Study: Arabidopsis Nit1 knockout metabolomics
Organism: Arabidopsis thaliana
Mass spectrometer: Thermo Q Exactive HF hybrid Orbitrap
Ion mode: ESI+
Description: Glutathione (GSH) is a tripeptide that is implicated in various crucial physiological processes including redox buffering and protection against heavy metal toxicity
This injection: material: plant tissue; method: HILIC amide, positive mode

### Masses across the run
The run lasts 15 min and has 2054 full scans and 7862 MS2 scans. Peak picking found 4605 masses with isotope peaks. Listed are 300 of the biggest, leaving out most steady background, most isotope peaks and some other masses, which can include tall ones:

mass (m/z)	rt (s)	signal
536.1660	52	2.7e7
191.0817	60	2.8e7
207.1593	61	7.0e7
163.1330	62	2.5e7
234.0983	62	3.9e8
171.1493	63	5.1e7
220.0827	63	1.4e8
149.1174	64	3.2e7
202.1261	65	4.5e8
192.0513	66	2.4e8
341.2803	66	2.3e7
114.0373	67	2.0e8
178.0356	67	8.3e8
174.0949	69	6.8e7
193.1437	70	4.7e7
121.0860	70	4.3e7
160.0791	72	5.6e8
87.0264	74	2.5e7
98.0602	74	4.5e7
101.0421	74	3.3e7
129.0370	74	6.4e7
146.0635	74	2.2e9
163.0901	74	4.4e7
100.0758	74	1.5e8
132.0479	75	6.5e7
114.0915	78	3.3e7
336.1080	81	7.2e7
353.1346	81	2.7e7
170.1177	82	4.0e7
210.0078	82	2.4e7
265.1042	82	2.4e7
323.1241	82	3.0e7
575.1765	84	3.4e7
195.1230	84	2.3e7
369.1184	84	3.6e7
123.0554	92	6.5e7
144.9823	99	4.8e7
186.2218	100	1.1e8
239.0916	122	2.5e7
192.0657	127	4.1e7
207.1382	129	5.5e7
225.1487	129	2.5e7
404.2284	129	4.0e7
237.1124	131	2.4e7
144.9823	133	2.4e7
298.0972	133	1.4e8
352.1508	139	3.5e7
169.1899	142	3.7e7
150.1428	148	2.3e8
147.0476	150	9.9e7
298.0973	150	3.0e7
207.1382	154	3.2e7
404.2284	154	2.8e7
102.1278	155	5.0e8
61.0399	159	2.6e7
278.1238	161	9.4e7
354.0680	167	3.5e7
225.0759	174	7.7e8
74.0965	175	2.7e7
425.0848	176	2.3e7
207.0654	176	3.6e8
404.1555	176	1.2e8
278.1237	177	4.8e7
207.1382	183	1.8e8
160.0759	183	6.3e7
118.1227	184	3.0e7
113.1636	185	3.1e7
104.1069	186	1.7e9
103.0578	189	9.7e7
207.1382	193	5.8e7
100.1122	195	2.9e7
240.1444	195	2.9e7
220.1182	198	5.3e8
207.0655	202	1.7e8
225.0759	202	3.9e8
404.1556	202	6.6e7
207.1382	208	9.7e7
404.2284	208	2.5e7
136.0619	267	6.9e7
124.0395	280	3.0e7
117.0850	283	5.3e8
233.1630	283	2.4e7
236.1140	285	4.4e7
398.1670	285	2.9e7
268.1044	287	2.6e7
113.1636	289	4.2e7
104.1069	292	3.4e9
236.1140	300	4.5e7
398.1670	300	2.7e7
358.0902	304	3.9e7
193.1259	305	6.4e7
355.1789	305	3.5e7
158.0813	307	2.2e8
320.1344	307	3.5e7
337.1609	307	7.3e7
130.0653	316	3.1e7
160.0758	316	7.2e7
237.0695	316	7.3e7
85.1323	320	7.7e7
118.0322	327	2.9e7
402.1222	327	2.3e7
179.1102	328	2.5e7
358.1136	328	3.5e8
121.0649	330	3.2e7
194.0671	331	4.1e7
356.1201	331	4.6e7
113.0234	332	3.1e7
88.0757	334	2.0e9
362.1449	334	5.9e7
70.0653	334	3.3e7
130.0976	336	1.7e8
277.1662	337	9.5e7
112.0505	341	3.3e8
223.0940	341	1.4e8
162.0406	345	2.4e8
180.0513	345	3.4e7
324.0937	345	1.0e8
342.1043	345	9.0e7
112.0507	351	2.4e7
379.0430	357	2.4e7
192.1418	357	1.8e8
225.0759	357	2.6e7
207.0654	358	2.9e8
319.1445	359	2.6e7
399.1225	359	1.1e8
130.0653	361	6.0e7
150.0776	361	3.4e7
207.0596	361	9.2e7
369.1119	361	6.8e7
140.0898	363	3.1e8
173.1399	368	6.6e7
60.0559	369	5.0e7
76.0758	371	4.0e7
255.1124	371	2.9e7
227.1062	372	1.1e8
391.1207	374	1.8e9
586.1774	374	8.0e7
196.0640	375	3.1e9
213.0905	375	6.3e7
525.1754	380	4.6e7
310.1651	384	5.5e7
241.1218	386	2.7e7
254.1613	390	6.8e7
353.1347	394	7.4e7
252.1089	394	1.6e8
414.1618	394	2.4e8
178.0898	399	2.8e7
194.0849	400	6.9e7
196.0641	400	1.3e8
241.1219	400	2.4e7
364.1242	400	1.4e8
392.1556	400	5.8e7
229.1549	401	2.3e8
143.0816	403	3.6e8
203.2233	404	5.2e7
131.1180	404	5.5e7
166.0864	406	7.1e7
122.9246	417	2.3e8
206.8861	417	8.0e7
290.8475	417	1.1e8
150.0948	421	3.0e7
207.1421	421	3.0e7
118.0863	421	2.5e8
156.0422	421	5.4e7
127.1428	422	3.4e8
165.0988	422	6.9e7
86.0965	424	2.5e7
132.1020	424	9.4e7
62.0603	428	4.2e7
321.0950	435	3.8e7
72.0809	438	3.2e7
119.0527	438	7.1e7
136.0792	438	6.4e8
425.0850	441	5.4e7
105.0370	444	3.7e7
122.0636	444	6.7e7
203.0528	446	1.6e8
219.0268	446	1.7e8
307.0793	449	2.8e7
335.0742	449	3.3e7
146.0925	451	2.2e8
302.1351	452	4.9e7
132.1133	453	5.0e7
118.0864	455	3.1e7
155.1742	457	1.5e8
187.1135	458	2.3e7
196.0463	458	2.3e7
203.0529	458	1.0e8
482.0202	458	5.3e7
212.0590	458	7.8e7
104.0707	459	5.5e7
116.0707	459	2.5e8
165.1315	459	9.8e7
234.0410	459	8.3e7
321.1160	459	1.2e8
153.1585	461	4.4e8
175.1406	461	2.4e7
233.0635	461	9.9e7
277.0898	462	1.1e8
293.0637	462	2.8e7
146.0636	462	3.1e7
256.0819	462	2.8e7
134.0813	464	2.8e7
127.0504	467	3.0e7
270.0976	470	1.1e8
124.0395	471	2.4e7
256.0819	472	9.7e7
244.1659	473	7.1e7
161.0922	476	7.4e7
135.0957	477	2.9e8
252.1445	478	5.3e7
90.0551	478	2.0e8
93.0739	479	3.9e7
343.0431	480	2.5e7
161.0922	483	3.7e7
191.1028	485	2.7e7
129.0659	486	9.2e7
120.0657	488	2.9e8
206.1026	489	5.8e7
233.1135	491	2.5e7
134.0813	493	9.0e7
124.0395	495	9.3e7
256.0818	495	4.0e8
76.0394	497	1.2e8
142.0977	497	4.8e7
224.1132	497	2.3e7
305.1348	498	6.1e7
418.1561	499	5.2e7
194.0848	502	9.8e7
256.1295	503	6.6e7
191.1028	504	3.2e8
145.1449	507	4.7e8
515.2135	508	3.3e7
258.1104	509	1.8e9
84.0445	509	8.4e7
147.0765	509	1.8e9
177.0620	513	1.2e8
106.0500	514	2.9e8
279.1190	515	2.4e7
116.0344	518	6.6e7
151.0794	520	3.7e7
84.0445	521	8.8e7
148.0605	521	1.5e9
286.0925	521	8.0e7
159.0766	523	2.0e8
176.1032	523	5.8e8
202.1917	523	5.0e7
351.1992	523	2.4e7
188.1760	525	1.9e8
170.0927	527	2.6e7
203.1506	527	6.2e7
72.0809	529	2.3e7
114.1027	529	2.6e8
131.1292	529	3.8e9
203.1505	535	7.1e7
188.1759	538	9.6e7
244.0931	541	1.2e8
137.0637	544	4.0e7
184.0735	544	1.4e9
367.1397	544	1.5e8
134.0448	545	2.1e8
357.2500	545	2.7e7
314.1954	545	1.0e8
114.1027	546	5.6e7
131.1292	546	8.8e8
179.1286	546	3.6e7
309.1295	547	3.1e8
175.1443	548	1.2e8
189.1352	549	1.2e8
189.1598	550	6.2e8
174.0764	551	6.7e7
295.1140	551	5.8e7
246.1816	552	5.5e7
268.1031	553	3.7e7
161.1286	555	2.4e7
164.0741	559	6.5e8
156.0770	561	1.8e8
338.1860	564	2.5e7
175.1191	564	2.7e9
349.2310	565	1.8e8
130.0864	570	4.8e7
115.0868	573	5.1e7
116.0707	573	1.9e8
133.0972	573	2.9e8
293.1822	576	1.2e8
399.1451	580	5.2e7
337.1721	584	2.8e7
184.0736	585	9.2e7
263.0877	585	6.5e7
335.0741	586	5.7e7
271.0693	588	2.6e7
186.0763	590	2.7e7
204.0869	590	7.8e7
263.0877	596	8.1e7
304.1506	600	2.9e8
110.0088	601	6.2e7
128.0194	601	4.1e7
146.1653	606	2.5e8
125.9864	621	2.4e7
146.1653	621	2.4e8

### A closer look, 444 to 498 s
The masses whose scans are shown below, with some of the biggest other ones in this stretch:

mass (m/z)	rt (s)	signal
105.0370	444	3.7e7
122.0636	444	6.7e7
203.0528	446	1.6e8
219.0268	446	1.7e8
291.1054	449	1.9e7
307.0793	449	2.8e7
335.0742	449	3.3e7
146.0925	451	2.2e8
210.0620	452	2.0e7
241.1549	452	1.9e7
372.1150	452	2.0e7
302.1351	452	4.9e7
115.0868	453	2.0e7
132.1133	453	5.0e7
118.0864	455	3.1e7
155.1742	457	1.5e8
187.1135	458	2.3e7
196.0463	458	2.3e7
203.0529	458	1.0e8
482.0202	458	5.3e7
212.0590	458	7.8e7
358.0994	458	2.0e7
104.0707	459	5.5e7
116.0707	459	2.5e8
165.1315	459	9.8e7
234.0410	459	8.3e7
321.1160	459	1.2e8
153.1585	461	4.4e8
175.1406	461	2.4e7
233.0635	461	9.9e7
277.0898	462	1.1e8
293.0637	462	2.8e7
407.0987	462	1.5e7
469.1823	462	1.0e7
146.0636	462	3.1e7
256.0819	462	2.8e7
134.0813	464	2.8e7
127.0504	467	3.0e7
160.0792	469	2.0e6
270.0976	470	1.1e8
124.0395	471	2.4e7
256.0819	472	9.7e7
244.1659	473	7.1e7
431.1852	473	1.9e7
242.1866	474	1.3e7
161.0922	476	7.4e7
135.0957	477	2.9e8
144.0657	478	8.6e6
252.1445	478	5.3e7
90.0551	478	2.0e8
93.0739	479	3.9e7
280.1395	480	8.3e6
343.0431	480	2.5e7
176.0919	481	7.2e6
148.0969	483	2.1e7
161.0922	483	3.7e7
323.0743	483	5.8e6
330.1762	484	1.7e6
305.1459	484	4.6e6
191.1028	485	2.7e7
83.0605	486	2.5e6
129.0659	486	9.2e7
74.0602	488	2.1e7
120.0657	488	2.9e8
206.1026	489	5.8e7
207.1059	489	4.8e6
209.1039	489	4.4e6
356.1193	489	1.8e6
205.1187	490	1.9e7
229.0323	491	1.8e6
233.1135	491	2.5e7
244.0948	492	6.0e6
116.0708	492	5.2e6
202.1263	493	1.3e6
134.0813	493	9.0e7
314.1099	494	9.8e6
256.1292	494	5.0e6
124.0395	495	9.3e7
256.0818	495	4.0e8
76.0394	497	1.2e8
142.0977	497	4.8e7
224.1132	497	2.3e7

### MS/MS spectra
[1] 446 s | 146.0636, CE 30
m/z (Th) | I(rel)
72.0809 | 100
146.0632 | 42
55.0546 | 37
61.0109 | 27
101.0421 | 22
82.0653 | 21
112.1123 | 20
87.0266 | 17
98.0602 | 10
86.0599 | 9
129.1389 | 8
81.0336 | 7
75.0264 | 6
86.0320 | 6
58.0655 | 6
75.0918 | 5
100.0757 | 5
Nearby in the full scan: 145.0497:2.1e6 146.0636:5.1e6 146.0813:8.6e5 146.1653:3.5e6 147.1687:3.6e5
Composition C6H12NOS+; not identified further. Class: Sulfoxides.
Peaks: 55.0546 C4H7+ loss of C2H5NOS; 58.0655 C3H8N+ loss of C3H4OS; 61.0109 C2H5S+ loss of C4H7NO; 72.0809 C4H10N+ loss of C2H2OS; 75.0264 C3H7S+ loss of C3H5NO; 81.0336 C5H5O+; 82.0653 C5H8N+ loss of CH4OS; 86.0599 C4H8NO+ loss of C2H4S; 87.0266 C4H7S+ loss of C2H5NO; 98.0602 C5H8NO+ loss of CH4S; 100.0757 C5H10NO+ loss of CH2S; 101.0421 C5H9S+ loss of CH3NO; 146.0632 C6H12NOS+ (precursor)

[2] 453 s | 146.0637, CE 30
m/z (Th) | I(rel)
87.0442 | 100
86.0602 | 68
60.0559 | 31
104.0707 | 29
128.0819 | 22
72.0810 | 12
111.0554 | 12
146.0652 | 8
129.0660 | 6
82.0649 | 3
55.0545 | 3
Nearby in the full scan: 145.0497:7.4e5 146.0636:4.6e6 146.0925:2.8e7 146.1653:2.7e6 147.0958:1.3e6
Ion formula probably C6H12NOS+. This scan alone may not settle the call. The spectrum may be mixed.

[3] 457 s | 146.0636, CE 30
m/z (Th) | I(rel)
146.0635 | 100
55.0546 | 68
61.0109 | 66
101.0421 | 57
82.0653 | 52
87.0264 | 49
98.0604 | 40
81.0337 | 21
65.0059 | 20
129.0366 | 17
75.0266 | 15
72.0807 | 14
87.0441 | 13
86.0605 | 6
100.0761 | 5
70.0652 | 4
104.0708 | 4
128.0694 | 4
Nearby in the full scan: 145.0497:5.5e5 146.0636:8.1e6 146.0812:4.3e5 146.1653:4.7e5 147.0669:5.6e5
Composition C6H12NOS+; not identified further. Class: Sulfoxides.
Peaks: 55.0546 C4H7+ loss of C2H5NOS; 61.0109 C2H5S+ loss of C4H7NO; 65.0059 CH5OS+ loss of C5H7N; 70.0652 C4H8N+ loss of C2H4OS; 72.0807 C4H10N+ loss of C2H2OS; 75.0266 C3H7S+ loss of C3H5NO; 81.0337 C5H5O+; 82.0653 C5H8N+ loss of CH4OS; 86.0605 C4H8NO+ loss of C2H4S; 87.0264 C4H7S+ loss of C2H5NO; 98.0604 C5H8NO+ loss of CH4S; 100.0761 C5H10NO+ loss of CH2S; 101.0421 C5H9S+ loss of CH3NO; 129.0366 C6H9OS+ loss of NH3; 146.0635 C6H12NOS+ (precursor)

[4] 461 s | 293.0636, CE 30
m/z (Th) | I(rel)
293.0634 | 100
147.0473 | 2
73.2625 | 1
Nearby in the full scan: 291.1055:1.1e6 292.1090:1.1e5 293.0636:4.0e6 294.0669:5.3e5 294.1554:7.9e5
Composition C9H18KO8+; not identified further. This ion alone may not settle the call.

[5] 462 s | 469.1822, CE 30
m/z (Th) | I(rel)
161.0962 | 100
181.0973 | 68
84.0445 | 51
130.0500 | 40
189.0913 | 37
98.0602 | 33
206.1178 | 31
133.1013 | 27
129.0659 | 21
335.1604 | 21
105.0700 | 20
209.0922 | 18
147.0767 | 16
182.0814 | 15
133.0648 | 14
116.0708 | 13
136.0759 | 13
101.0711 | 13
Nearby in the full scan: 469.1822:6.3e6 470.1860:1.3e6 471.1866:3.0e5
Ion C21H29N2O10+, likely [M+H]+ of C21H28N2O10; structure open.
Peaks: 84.0445 C4H6NO+; 98.0602 C5H8NO+; 101.0711 C4H9N2O+; 105.0700 C8H9+; 116.0708 C5H10NO2+; 129.0659 C5H9N2O2+; 130.0500 C5H8NO3+; 133.0648 C9H9O+; 133.1013 C10H13+; 136.0759 C8H10NO+; 147.0767 C5H11N2O3+; 161.0962 C11H13O+; 181.0973 C9H13N2O2+; 182.0814 C9H12NO3+; 189.0913 C12H13O2+; 206.1178 C12H16NO2+; 209.0922 C10H13N2O3+; 335.1604 C17H23N2O5+ loss of C4H6O5

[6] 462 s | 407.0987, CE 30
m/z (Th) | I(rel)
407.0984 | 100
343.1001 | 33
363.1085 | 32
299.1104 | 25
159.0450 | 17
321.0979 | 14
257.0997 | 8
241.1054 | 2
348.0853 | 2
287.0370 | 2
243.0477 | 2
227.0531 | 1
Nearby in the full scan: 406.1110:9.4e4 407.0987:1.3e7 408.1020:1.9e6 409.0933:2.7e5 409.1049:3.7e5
Ion C14H24NaO10S+, likely [M+Na]+ of C14H24O10S; structure open.
Peaks: 241.1054 C10H18NaO5+ loss of C4H6O5S; 243.0477 C8H12NaO7+ loss of C6H12O3S; 257.0997 C10H18NaO6+ loss of C4H6O4S; 287.0370 C9H12NaO9+ loss of C5H12OS; 299.1104 C12H20NaO7+ loss of C2H4O3S; 321.0979 C11H22NaO7S+ loss of C3H2O3; 343.1001 C13H20NaO9+ loss of CH4OS; 363.1085 C13H24NaO8S+ loss of CO2; 407.0984 C14H24NaO10S+ (precursor)

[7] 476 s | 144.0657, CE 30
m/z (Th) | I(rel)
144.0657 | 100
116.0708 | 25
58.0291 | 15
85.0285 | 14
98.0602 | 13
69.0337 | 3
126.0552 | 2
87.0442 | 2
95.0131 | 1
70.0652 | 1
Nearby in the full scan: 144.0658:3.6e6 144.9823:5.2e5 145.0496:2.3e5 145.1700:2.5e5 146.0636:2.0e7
Composition C6H10NO3+; not identified further. May be an in-source fragment.
Peaks: 58.0291 C2H4NO+ loss of C4H6O2; 69.0337 C4H5O+ loss of C2H5NO2; 85.0285 C4H5O2+ loss of C2H5NO; 87.0442 C4H7O2+ loss of C2H3NO; 95.0131 C5H3O2+; 98.0602 C5H8NO+ loss of CH2O2; 116.0708 C5H10NO2+ loss of CO; 126.0552 C6H8NO2+ loss of H2O; 144.0657 C6H10NO3+ (precursor)

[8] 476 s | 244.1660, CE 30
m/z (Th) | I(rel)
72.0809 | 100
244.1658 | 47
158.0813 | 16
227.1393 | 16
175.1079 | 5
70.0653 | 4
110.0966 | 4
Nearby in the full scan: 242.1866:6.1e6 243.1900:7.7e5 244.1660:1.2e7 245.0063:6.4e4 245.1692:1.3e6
Ion formula probably C11H22N3O3+.
Peaks: 72.0809 C4H10N+ loss of C7H12N2O3; 158.0813 C7H12NO3+ loss of C4H10N2; 175.1079 C7H15N2O3+ loss of C4H7N; 227.1393 C11H19N2O3+ loss of NH3; 244.1658 C11H22N3O3+ (precursor)

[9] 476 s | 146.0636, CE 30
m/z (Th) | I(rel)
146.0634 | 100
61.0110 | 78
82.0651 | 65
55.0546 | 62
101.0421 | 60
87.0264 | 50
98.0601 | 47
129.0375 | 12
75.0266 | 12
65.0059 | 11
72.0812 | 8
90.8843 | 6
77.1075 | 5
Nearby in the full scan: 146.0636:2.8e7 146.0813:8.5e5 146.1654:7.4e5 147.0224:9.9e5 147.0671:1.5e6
Composition C6H12NOS+; not identified further.
Peaks: 55.0546 C4H7+ loss of C2H5NOS; 61.0110 C2H5S+ loss of C4H7NO; 65.0059 CH5OS+ loss of C5H7N; 72.0812 C4H10N+ loss of C2H2OS; 75.0266 C3H7S+ loss of C3H5NO; 82.0651 C5H8N+ loss of CH4OS; 87.0264 C4H7S+ loss of C2H5NO; 98.0601 C5H8NO+ loss of CH4S; 101.0421 C5H9S+ loss of CH3NO; 129.0375 C6H9OS+ loss of NH3; 146.0634 C6H12NOS+ (precursor)

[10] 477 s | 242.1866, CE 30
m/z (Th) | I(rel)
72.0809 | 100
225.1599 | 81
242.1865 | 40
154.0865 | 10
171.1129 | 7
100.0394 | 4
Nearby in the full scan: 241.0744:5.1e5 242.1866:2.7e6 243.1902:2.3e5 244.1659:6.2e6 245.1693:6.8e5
Ion C12H24N3O2+, likely [M+H]+ of C12H23N3O2; structure open.
Peaks: 72.0809 C4H10N+ loss of C8H14N2O2; 100.0394 C4H6NO2+ loss of C8H18N2; 154.0865 C8H12NO2+ loss of C4H12N2; 171.1129 C8H15N2O2+ loss of C4H9N; 225.1599 C12H21N2O2+ loss of NH3; 242.1865 C12H24N3O2+ (precursor)

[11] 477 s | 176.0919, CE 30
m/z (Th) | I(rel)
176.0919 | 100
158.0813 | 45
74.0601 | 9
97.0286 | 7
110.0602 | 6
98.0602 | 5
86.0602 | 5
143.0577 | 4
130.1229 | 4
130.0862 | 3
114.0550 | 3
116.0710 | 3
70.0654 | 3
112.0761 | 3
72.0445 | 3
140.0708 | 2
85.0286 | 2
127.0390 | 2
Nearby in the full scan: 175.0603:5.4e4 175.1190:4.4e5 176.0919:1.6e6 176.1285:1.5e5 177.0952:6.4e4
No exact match. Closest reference: N-acetylglucosamine, CC(O)=NC1C(O)OC(CO)C(O)C1O ([M+H-H2O]+ 204.0866), shifted by -27.9949 (-CO). 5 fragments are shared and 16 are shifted. Ion formula C7H14NO4+. The formula is firmer than the structure.
Peaks: 70.0654 C4H8N+ loss of C3H6O4; 74.0601 C3H8NO+ loss of C4H6O3; 85.0286 C4H5O2+ loss of C3H9NO2; 86.0602 C4H8NO+ loss of C3H6O3; 97.0286 C5H5O2+; 98.0602 C5H8NO+ loss of C2H6O3; 110.0602 C6H8NO+; 112.0761 C6H10NO+ loss of CH2O2 + H2O; 114.0550 C5H8NO2+ loss of C2H6O2; 116.0710 C5H10NO2+ loss of C2H4O2; 127.0390 C6H7O3+; 130.0862 C6H12NO2+ loss of CH2O2; 140.0708 C7H10NO2+ loss of 2 H2O; 158.0813 C7H12NO3+ loss of H2O; 176.0919 C7H14NO4+ (precursor)

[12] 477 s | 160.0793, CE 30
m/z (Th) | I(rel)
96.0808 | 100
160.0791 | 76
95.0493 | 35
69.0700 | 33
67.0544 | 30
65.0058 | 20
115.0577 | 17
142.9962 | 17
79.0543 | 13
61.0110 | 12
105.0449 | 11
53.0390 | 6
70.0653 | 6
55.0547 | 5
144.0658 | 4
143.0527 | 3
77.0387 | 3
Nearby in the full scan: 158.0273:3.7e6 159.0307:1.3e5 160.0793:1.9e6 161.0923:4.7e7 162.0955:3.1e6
Composition C7H14NOS+; not identified further.
Peaks: 53.0390 C4H5+ loss of C3H9NOS; 55.0547 C4H7+ loss of C3H7NOS; 61.0110 C2H5S+ loss of C5H9NO; 65.0058 CH5OS+ loss of C6H9N; 67.0544 C5H7+ loss of C2H7NOS; 69.0700 C5H9+ loss of C2H5NOS; 70.0653 C4H8N+ loss of C3H6OS; 79.0543 C6H7+; 95.0493 C6H7O+; 96.0808 C6H10N+ loss of CH4OS; 115.0577 C6H11S+ loss of CH3NO; 160.0791 C7H14NOS+ (precursor)

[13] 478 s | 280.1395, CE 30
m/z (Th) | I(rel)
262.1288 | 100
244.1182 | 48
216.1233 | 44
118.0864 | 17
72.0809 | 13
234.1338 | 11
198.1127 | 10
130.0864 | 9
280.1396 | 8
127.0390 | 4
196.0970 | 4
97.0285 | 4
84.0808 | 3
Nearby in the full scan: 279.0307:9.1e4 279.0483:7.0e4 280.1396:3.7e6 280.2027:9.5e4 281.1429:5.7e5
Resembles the [M+H]+ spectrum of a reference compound (CC(C)CC(NC(C=O)C(O)C(O)C(O)CO)C(=O)O, m/z 294.1547); the precursor differs by -CH2. 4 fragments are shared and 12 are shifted. Formula C11H21NO7, [M+H]+. Probably one CH2 fewer (demethylated form or lower homolog); the site is not known. The formula is firmer than the structure.
Peaks: 72.0809 C4H10N+; 97.0285 C5H5O2+; 118.0864 C5H12NO2+ loss of C6H10O5; 127.0390 C6H7O3+; 196.0970 C10H14NO3+; 198.1127 C10H16NO3+; 216.1233 C10H18NO4+ loss of CH2O2 + H2O; 234.1338 C10H20NO5+ loss of CH2O2; 244.1182 C11H18NO5+ loss of 2 H2O; 262.1288 C11H20NO6+ loss of H2O; 280.1396 C11H22NO7+ (precursor)

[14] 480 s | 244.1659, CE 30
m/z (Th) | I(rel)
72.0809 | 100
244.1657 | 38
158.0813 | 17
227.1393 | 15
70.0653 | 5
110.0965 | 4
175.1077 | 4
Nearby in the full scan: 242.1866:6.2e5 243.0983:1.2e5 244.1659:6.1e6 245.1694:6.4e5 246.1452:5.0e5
Ion C11H22N3O3+, likely [M+H]+ of C11H21N3O3; structure open.
Peaks: 70.0653 C4H8N+ loss of C7H14N2O3; 72.0809 C4H10N+ loss of C7H12N2O3; 110.0965 C7H12N+ loss of C4H10N2O3; 158.0813 C7H12NO3+ loss of C4H10N2; 175.1077 C7H15N2O3+ loss of C4H7N; 227.1393 C11H19N2O3+ loss of NH3; 244.1657 C11H22N3O3+ (precursor)

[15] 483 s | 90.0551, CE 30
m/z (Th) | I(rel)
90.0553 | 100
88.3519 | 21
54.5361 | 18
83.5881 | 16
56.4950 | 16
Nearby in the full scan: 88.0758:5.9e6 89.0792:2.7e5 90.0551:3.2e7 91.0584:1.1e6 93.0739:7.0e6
Ion formula probably C3H8NO2+. This scan alone may not settle the call.

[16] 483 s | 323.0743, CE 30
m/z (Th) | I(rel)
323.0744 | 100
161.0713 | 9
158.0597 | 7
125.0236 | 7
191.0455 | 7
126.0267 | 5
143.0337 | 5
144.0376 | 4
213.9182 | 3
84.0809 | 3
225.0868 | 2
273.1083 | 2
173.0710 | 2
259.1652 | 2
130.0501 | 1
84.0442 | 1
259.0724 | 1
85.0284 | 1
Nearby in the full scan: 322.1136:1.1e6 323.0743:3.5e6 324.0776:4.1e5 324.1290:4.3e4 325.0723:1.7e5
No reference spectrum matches. No confident formula. Small ions: 143.0337 C6H7O4+, 130.0501 C5H8NO3+, 125.0236 C6H5O3+, 85.0284 C4H5O2+, 84.0809 C5H10N+, 84.0442 C4H6NO+.

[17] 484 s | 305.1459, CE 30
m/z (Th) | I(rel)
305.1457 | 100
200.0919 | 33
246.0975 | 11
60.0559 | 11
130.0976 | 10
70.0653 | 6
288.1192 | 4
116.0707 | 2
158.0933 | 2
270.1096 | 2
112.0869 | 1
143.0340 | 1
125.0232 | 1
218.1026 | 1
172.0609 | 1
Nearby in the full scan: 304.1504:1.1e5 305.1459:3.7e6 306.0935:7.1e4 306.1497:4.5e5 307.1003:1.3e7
Tentatively Nopaline, N=C(N)NCCCC(NC(CCC(=O)O)C(=O)O)C(=O)O (C11H20N4O6, [M+H]+). Class: Carboxylic acids and derivatives.
Peaks: 70.0653 C4H8N+; 112.0869 C5H10N3+ loss of C6H11NO6; 116.0707 C5H10NO2+ loss of C6H11N3O4; 125.0232 C6H5O3+ loss of C5H16N4O3; 130.0976 C5H12N3O+ loss of C6H9NO5; 143.0340 C6H7O4+ loss of C5H14N4O2; 158.0933 C6H12N3O2+ loss of C5H9NO4; 200.0919 C9H14NO4+ loss of C2H7N3O2; 218.1026 C9H16NO5+ loss of C2H5N3O; 246.0975 C10H16NO6+ loss of CH5N3; 270.1096 C11H16N3O5+ loss of H2O + NH3; 288.1192 C11H18N3O6+ loss of NH3; 305.1457 C11H21N4O6+ (precursor)
Ranked candidates for C11H20N4O6 [M+H]+: 0.62 Nopaline, N=C(N)NCCCC(NC(CCC(=O)O)C(=O)O)C(=O)O; 0.04 NNC=NCCCC(NC(CCC(=O)O)C(=O)O)C(=O)O; 0.34 something else

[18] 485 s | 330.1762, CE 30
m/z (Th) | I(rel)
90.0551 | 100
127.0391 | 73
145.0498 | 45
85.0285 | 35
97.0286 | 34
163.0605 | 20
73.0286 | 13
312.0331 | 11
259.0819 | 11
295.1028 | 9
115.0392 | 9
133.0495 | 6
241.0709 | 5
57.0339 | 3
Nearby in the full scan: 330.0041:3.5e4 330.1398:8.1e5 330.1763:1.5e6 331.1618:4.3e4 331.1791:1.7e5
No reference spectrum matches. No confident formula. Small ions: 127.0391 C6H7O3+, 115.0392 C5H7O3+, 97.0286 C5H5O2+, 90.0551 C3H8NO2+, 85.0285 C4H5O2+, 73.0286 C3H5O2+.

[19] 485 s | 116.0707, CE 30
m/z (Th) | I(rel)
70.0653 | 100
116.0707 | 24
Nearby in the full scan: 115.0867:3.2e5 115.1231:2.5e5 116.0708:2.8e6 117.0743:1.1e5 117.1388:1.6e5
Ion C5H10NO2+, likely [M+H]+ of C5H9NO2; structure open. Class: Carboxylic acids and derivatives. This scan alone may not settle the call.
Peaks: 70.0653 C4H8N+ loss of CH2O2; 116.0707 C5H10NO2+ (precursor)
Ranked candidates for C5H9NO2 [M+H]+: 0.36 Proline, O=C(O)C1CCCN1; 0.64 something else

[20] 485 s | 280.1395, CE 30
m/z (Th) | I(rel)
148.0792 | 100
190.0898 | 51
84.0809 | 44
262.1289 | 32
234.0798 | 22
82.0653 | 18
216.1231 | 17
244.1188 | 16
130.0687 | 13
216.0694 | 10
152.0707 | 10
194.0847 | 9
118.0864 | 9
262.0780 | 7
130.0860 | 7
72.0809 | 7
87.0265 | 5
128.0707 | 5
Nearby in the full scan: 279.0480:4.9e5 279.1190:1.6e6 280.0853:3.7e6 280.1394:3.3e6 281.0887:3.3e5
Ion C11H22NO7+, likely [M+H]+ of C11H21NO7; structure open. Much of the strong signal is not assigned to this ion. The spectrum may be mixed.

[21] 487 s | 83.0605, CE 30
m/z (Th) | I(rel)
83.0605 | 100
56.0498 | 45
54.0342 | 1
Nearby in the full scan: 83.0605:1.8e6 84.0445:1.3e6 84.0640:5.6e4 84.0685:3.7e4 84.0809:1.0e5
Ion C4H7N2+, likely [M+H]+ of C4H6N2; structure open.
Peaks: 56.0498 C3H6N+ loss of HCN; 83.0605 C4H7N2+ (precursor)
Ranked candidates for C4H6N2 [M+H]+: 0.18 Fomepizole, Cc1cn[nH]c1; 0.82 something else

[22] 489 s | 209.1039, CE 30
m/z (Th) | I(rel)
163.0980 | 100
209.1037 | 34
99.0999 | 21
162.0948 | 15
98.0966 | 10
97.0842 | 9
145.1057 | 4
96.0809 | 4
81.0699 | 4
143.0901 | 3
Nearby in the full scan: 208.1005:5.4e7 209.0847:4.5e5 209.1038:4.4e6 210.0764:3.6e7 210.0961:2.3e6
Composition C8H18NO3S+; not identified further. The selected precursor is its M+1 isotope peak.

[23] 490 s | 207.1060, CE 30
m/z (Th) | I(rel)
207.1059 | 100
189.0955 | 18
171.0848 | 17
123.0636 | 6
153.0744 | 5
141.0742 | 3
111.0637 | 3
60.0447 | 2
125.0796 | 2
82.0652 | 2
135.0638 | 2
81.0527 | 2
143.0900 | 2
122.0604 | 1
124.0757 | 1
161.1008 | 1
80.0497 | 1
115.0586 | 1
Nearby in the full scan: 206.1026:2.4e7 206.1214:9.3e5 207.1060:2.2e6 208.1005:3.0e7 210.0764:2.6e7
Composition C8H16NO5+; not identified further. The selected precursor is its M+1 isotope peak.

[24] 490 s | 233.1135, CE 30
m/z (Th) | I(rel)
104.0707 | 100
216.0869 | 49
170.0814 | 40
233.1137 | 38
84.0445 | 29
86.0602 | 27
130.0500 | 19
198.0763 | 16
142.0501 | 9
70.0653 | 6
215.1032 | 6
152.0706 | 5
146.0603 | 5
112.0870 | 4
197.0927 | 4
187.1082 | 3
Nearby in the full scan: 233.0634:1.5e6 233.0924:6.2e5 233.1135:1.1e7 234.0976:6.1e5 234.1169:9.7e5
Tentatively CC(CNC(=O)CCC(N)C(=O)O)C(=O)O (C9H16N2O5, [M+H]+). Class: Carboxylic acids and derivatives.
Peaks: 70.0653 C4H8N+ loss of C5H9NO5; 84.0445 C4H6NO+ loss of C5H11NO4; 86.0602 C4H8NO+ loss of C5H9NO4; 104.0707 C4H10NO2+ loss of C5H7NO3; 130.0500 C5H8NO3+ loss of C4H9NO2; 142.0501 C6H8NO3+ loss of C3H9NO2; 152.0706 C8H10NO2+; 170.0814 C8H12NO3+ loss of CH5NO2; 198.0763 C9H12NO4+ loss of H2O + NH3; 215.1032 C9H15N2O4+ loss of H2O; 216.0869 C9H14NO5+ loss of NH3; 233.1137 C9H17N2O5+ (precursor)
Ranked candidates for C9H16N2O5 [M+H]+: 0.55 CC(CNC(=O)CCC(N)C(=O)O)C(=O)O; 0.14 gamma-Glutamyl-GABA, NC(CCC(=O)NCCCC(=O)O)C(=O)O; 0.31 something else

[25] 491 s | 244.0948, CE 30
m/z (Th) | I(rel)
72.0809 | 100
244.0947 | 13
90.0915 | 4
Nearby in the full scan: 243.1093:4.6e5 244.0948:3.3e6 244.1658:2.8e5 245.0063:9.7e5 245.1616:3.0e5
Tentatively CN(C)CCOP(=O)(O)OCC(O)CO (C7H18NO6P, [M+H]+). Class: Organic phosphoric acids and derivatives.
Peaks: 72.0809 C4H10N+ loss of C3H9O6P; 90.0915 C4H12NO+ loss of C3H7O5P; 244.0947 C7H19NO6P+ (precursor)
Ranked candidates for C7H18NO6P [M+H]+: 0.53 CN(C)CCOP(=O)(O)OCC(O)CO; 0.47 something else

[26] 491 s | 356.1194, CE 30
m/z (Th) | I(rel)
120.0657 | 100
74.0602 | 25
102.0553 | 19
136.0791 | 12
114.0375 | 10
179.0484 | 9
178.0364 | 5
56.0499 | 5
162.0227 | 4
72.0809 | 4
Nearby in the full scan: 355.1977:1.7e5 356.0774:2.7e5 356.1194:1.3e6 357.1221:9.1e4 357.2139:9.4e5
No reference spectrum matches. Tentative formulas, best first: C15H23N3O3PS+, score 0.16. Small ions: 120.0657 C4H10NO3+, 102.0553 C4H8NO2+, 74.0602 C3H8NO+, 56.0499 C3H6N+.

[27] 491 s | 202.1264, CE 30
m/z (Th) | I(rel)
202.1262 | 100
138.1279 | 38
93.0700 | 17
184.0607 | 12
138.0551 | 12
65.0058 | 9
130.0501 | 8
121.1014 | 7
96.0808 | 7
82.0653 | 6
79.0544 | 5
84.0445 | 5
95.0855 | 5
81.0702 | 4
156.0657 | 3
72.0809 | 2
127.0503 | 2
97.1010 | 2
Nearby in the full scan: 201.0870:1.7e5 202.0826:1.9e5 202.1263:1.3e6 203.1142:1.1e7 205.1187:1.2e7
[M+H]+ of C10H19NOS, probably 9-methanesulfinylnonanenitrile, C[S+]([O-])CCCCCCCCC#N. Class: Sulfoxides.
Peaks: 65.0058 CH5OS+ loss of C9H15N; 72.0809 C4H10N+ loss of C6H10OS; 79.0544 C6H7+; 81.0702 C6H9+ loss of C4H11NOS; 82.0653 C5H8N+ (*CCCCC#N); 84.0445 C4H6NO+ loss of C6H14S; 93.0700 C7H9+; 95.0855 C7H11+ loss of C3H9NOS; 96.0808 C6H10N+ (*CCCCCC#N); 97.1010 C7H13+ loss of C3H7NOS; 121.1014 C9H13+; 138.1279 C9H16N+ (*CCCCCCCCC#N); 202.1262 C10H20NOS+ (precursor)
Ranked candidates for C10H19NOS [M+H]+: 0.75 9-methanesulfinylnonanenitrile, C[S+]([O-])CCCCCCCCC#N; 0.25 something else

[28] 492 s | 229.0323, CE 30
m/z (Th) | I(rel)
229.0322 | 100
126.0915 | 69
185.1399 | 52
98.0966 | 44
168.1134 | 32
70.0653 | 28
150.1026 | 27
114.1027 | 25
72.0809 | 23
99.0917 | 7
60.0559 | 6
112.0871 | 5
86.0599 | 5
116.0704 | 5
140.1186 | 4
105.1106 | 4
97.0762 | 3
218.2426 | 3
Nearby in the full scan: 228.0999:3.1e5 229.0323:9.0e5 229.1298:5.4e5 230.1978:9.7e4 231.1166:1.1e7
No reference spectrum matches. No confident formula.

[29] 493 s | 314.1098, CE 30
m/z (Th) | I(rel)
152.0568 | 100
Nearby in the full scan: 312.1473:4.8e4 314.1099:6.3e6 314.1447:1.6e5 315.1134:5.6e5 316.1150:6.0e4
Composition C11H16N5O6+; not identified further. This scan alone may not settle the call.
Peaks: 152.0568 C5H6N5O+ loss of C6H10O5

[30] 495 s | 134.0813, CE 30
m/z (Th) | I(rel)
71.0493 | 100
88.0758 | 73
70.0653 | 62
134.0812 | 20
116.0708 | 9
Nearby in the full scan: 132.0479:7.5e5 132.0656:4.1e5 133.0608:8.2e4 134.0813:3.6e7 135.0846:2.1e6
[M+H]+ of C5H11NO3, probably NC(CCCO)C(=O)O.
Peaks: 70.0653 C4H8N+ loss of CH2O2 + H2O; 71.0493 C4H7O+ loss of CH5NO2; 88.0758 C4H10NO+ loss of CH2O2; 116.0708 C5H10NO2+ loss of H2O; 134.0812 C5H12NO3+ (precursor)
Ranked candidates for C5H11NO3 [M+H]+: 0.74 NC(CCCO)C(=O)O; 0.26 something else

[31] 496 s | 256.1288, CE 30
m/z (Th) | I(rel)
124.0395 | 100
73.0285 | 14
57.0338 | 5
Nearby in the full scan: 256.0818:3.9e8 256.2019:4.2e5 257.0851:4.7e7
Composition C11H18N3O4+; not identified further. Class: Carboxylic acids and derivatives. This scan alone may not settle the call. The spectrum may be mixed.
Peaks: 57.0338 C3H5O+ loss of C8H13N3O3; 73.0285 C3H5O2+ loss of C8H13N3O2; 124.0395 C6H6NO2+ loss of C5H12N2O2

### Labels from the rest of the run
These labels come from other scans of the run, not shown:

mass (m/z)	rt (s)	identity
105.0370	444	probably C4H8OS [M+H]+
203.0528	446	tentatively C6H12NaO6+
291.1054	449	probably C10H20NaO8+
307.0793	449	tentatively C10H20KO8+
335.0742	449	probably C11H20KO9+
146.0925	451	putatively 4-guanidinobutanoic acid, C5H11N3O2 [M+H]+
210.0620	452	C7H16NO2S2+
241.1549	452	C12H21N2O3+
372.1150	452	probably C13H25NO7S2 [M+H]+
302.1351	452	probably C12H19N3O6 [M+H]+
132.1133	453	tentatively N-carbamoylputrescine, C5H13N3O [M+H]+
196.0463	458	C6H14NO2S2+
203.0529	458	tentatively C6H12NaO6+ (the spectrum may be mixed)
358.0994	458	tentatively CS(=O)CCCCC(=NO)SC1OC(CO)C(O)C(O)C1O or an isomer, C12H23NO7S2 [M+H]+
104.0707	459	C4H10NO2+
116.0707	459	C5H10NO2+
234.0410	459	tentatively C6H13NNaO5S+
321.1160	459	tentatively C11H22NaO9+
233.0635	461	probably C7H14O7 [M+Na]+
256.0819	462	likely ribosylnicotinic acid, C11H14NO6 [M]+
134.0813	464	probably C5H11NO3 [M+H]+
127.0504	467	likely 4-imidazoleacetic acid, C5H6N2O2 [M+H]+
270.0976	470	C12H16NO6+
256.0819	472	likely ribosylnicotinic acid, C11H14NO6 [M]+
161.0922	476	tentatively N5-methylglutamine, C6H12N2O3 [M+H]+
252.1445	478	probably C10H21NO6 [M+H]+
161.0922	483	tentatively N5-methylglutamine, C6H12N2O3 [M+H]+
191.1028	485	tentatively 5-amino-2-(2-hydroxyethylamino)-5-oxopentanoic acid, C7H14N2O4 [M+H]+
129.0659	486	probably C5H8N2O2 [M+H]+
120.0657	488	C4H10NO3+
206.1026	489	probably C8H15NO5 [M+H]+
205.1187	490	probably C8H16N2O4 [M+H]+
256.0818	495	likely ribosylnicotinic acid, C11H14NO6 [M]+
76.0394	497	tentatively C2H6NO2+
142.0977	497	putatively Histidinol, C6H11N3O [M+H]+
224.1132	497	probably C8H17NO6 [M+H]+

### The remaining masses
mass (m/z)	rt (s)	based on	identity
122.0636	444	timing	probably [M+NH4]+ of the molecule that gives 105.0370 (C4H8OS)
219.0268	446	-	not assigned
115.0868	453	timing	probably [M+H-NH3]+ of the molecule that gives 132.1133 (tentatively N-carbamoylputrescine)
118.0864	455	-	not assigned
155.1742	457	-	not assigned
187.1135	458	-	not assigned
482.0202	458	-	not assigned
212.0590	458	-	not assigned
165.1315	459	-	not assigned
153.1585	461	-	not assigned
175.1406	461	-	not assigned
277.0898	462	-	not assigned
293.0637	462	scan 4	probably C9H18KO8+
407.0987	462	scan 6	probably C14H24O10S [M+Na]+
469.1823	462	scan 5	probably C21H28N2O10 [M+H]+
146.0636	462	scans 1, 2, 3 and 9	C6H12NOS+
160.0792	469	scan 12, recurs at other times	C7H14NOS+ (perhaps background, or a peak's tail)
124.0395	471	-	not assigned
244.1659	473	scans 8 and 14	probably C11H21N3O3 [M+H]+
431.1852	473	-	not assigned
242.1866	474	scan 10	probably C12H23N3O2 [M+H]+
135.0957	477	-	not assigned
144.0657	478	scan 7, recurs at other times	C6H10NO3+ (perhaps background, or a peak's tail)
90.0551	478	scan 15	tentatively C3H8NO2+
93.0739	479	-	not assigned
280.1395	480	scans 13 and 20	probably C11H21NO7 [M+H]+
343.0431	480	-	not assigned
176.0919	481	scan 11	C7H14NO4+
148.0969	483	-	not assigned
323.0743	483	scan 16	not assigned
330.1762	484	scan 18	not assigned
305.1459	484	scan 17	tentatively Nopaline, C11H20N4O6 [M+H]+
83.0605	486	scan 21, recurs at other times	probably C4H6N2 [M+H]+ (perhaps background, or a peak's tail)
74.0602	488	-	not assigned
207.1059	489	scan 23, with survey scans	probably an isotope peak of 206.1026
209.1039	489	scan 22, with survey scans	probably an isotope peak of 206.1026
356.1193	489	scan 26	not assigned
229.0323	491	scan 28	not assigned
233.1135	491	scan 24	tentatively CC(CNC(=O)CCC(N)C(=O)O)C(=O)O, C9H16N2O5 [M+H]+
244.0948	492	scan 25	tentatively CN(C)CCOP(=O)(O)OCC(O)CO, C7H18NO6P [M+H]+
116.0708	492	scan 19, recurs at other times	probably C5H9NO2 [M+H]+ (perhaps background, or a peak's tail)
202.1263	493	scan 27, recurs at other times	likely 9-methanesulfinylnonanenitrile, C10H19NOS [M+H]+ (perhaps background, or a peak's tail)
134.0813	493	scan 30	likely NC(CCCO)C(=O)O, C5H11NO3 [M+H]+
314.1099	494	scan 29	probably C11H16N5O6+
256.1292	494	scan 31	probably C11H18N3O4+ (the spectrum may be mixed)
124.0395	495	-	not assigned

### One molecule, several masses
- At 444 s, 2 masses probably come from one molecule, C4H8OS: 105.0370 [M+H]+ and 122.0636 [M+NH4]+.
- At 453 s, 2 masses probably come from one molecule, tentatively N-carbamoylputrescine (C5H13N3O): 132.1133 [M+H]+ and 115.0868 [M+H-NH3]+.